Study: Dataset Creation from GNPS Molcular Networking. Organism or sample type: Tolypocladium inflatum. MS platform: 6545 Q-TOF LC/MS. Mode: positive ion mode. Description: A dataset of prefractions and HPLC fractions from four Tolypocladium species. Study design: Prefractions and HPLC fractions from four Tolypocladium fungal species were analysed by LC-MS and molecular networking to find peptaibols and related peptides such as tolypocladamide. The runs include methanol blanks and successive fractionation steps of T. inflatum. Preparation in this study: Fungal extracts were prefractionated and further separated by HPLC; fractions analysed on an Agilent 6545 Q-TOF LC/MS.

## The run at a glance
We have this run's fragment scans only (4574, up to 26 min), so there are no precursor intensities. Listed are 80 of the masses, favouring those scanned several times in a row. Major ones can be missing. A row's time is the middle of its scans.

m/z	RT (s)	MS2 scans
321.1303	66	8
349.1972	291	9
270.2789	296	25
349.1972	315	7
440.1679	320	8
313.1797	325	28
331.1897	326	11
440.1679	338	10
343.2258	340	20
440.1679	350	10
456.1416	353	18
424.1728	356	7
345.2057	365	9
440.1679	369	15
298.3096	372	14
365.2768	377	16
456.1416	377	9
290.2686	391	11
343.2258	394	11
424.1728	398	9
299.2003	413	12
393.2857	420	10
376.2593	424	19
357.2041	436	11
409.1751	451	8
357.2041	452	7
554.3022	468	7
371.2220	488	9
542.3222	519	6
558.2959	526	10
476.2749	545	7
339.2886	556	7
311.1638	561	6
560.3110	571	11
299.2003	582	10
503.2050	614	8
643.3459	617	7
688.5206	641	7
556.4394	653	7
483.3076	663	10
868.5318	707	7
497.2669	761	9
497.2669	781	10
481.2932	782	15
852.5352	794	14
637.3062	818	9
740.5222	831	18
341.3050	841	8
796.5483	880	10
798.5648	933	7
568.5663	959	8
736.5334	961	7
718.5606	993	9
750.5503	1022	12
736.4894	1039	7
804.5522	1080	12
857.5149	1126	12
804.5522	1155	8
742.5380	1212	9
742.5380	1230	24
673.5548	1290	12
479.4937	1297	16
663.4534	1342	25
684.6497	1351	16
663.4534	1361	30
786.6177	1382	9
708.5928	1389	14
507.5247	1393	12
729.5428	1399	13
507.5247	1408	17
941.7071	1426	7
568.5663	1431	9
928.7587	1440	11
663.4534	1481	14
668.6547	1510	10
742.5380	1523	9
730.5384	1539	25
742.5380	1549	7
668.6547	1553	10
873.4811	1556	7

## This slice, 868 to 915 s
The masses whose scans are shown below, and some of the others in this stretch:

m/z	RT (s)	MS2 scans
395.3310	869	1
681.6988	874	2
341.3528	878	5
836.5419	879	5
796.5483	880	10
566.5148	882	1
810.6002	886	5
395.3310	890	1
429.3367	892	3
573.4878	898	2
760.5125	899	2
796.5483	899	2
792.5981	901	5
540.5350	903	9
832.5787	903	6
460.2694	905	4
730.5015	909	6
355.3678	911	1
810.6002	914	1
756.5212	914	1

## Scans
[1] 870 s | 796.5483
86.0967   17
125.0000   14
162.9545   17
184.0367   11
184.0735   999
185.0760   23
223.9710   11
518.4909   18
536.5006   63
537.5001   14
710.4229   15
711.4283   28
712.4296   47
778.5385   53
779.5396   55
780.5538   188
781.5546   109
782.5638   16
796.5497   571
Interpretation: Likely formula C44H78NO9P ([M+H]+, ion C44H79NO9P+). Estimated probability 0.84. Likely class: Glycerophospholipids.
Peaks: 184.0735 C5H15NO4P+; 778.5385 C44H77NO8P+ (H2O lost); 796.5497 precursor

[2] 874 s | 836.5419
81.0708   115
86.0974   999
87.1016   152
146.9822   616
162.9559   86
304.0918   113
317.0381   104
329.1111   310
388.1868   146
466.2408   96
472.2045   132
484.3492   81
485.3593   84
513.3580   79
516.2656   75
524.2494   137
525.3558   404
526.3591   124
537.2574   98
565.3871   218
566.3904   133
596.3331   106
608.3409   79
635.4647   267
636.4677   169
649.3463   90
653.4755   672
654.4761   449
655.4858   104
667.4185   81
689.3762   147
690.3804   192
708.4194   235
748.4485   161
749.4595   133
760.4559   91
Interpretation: Probably PC 36:4;O2, C44H80NO10P, as [M+Na]+. This scan alone may not settle the call. Estimated probability 0.70.
Peaks: 81.0708 C6H9+; 86.0974 C5H12N+; 146.9822 C2H5NaO4P+; 304.0918 C10H20NNaO6P+; 388.1868 C16H32NNaO6P+; 513.3580 C32H49O5+; 596.3331 C29H52NNaO8P+; 649.3463 C33H55NaO9P+ (C11H25NO lost); 655.4858 C41H68O4P+; 708.4194 C36H64NNaO9P+ (C8H16O lost); 749.4595 C39H69NNaO9P+•

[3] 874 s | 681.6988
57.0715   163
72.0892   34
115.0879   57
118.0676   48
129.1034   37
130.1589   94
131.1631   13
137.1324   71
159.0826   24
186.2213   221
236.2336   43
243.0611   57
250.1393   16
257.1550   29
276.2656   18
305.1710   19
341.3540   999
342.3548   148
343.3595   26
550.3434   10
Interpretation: Ion formula probably C42H89N4O2+. This ion alone may not settle the call.

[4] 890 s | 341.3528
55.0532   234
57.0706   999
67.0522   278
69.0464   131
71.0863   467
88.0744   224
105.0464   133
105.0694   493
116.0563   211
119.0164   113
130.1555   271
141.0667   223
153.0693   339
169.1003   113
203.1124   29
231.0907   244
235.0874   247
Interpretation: Ion formula C21H45N2O+; adduct and structure open. This scan alone may not settle the call.

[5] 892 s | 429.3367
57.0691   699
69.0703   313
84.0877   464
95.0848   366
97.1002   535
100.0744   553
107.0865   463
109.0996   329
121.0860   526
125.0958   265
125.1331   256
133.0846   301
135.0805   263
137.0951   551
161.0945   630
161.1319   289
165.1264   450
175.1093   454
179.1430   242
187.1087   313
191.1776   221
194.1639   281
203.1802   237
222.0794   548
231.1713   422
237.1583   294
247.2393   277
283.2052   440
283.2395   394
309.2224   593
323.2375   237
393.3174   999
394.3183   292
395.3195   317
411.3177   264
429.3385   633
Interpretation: Ion formula probably C28H45O3+.

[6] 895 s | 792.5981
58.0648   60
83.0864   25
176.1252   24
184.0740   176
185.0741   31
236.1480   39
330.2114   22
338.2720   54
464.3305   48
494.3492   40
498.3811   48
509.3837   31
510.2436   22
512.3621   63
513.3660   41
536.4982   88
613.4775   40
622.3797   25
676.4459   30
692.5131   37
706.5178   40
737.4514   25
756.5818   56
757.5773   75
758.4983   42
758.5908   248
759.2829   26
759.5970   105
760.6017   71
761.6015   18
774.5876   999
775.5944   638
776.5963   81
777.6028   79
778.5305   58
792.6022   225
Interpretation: Losses from the precursor: H2O to 774.5876. Fragments with one fitting formula: 58.0648 C3H8N+. No formula scored well. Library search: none.

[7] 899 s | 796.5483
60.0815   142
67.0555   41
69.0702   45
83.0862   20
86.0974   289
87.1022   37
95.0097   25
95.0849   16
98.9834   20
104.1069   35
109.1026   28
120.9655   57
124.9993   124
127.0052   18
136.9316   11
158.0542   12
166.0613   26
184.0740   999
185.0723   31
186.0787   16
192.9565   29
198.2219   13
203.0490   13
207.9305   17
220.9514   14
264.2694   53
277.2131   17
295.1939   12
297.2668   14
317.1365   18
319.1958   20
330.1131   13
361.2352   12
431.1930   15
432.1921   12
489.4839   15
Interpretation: Likely formula C44H78NO9P ([M+H]+, ion C44H79NO9P+). Estimated probability 0.78. Likely class: Glycerophospholipids.
Peaks: 60.0815 C3H10N+; 69.0702 C5H9+; 86.0974 C5H12N+; 124.9993 C2H6O4P+; 184.0740 C5H15NO4P+; 264.2694 C18H34N+

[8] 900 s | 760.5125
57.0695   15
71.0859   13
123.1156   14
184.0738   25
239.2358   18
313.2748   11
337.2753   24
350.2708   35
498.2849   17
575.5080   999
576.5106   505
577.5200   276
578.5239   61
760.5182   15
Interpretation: Ion formula C40H75NO10P+; adduct and structure open.

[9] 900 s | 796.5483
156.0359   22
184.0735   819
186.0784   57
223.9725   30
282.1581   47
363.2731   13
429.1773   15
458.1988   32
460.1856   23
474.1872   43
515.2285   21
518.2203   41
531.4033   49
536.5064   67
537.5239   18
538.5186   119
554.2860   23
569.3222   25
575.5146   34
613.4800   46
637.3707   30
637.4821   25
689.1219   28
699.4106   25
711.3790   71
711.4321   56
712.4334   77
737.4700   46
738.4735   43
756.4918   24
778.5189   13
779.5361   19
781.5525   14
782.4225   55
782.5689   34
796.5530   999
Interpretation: Likely formula C44H78NO9P ([M+H]+, ion C44H79NO9P+). Estimated probability 0.75.
Peaks: 184.0735 C5H15NO4P+; 531.4033 C33H55O5+; 538.5186 C34H68NO3+; 613.4800 C32H70O8P+ (C12H9NO lost); 796.5530 precursor

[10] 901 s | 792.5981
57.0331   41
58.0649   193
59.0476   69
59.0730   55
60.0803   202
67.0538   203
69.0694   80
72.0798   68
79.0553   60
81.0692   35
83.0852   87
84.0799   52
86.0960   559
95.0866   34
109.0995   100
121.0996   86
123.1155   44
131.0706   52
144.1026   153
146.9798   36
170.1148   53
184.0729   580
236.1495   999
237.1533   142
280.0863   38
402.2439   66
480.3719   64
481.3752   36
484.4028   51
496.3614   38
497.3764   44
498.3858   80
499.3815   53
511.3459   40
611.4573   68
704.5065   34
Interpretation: Fragments with one fitting formula: 131.0706 C6H11O3+, 83.0852 C6H11+, 67.0538 C5H7+, 58.0649 C3H8N+. No formula scored well. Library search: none.

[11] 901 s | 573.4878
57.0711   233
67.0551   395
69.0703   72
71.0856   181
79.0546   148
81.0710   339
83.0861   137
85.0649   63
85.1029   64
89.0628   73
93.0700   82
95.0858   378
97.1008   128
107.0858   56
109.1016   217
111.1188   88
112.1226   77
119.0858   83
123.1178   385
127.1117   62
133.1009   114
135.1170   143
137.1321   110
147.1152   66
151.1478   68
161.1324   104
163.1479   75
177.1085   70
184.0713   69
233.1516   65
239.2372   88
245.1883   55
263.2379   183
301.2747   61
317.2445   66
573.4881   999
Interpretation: Ion formula probably C37H65O4+. Estimated probability 0.84.
Peaks: 67.0551 C5H7+; 69.0703 C5H9+; 71.0856 C5H11+; 79.0546 C6H7+; 83.0861 C6H11+; 85.0649 C5H9O+; 93.0700 C7H9+; 95.0858 C7H11+; 97.1008 C7H13+; 107.0858 C8H11+; 109.1016 C8H13+; 119.0858 C9H11+; 123.1178 C9H15+; 127.1117 C8H15O+; 133.1009 C10H13+; 135.1170 C10H15+; 137.1321 C10H17+; 151.1478 C11H19+; 161.1324 C12H17+; 163.1479 C12H19+; 239.2372 C16H31O+; 263.2379 C18H31O+; 301.2747 C18H37O3+; 573.4881 precursor

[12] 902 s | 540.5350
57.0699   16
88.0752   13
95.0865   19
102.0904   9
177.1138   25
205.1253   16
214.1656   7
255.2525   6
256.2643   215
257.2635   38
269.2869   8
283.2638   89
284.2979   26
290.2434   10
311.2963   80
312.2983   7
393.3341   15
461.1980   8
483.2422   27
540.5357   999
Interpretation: Ion formula C34H70NO3+; adduct and structure open. This scan alone may not settle the call. Estimated probability 0.93.
Peaks: 57.0699 C4H9+; 88.0752 C4H10NO+; 95.0865 C7H11+; 256.2643 C16H34NO+; 283.2638 C18H35O2+; 540.5357 precursor

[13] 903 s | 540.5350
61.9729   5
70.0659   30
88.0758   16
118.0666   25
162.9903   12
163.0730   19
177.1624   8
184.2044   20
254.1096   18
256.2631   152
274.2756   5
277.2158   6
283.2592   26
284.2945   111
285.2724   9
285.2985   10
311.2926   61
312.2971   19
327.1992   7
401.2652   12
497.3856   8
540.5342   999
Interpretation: Ion formula C34H70NO3+; adduct and structure open. This scan alone may not settle the call. Estimated probability 0.93.
Peaks: 70.0659 C4H8N+; 88.0758 C4H10NO+; 256.2631 C16H34NO+; 284.2945 C18H38NO+; 540.5342 precursor

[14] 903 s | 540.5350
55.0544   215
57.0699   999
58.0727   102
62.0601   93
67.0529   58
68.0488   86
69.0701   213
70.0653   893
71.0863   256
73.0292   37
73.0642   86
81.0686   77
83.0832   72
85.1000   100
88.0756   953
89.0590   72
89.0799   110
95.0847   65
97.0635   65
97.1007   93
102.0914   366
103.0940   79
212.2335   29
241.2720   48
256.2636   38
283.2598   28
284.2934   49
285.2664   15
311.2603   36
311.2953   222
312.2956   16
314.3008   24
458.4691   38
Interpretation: Ion formula C34H70NO3+; adduct and structure open. This scan alone may not settle the call. Estimated probability 0.92.
Peaks: 55.0544 C4H7+; 57.0699 C4H9+; 62.0601 C2H8NO+; 68.0488 C4H6N+; 69.0701 C5H9+; 70.0653 C4H8N+; 71.0863 C5H11+; 73.0642 C4H9O+; 88.0756 C4H10NO+; 95.0847 C7H11+; 97.1007 C7H13+; 102.0914 C5H12NO+; 311.2953 C20H39O2+

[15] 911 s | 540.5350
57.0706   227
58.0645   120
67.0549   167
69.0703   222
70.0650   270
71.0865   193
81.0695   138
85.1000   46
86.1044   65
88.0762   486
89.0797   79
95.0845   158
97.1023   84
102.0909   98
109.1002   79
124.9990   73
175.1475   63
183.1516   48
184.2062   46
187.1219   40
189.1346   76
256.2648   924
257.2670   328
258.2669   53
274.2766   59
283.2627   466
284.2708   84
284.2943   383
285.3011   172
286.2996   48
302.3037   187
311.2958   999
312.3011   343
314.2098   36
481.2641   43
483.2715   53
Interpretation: Ion formula C34H70NO3+; adduct and structure open.

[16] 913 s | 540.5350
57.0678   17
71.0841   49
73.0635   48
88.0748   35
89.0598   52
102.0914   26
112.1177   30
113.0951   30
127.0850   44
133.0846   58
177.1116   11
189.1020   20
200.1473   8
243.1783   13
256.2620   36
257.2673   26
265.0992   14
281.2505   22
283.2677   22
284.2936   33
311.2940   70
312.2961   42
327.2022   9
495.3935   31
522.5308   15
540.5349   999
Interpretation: Ion formula probably C34H70NO3+.

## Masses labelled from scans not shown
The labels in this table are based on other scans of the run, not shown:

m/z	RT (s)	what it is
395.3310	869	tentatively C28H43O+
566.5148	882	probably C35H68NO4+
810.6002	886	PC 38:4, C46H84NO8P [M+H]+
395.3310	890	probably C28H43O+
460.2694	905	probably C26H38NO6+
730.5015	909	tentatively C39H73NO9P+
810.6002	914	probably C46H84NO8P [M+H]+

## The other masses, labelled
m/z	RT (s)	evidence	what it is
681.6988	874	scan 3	tentatively C42H89N4O2+
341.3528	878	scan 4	probably C21H45N2O+
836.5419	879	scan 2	likely PC 36:4;O2, C44H80NO10P [M+Na]+
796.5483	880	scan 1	probably C44H78NO9P [M+H]+
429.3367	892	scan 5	tentatively C28H45O3+
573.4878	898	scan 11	tentatively C37H65O4+
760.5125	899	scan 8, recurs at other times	probably C40H75NO10P+ (perhaps background, or a peak's tail)
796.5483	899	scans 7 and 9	probably C44H78NO9P [M+H]+
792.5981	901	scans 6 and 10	unknown
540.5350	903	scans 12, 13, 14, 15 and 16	probably C34H70NO3+
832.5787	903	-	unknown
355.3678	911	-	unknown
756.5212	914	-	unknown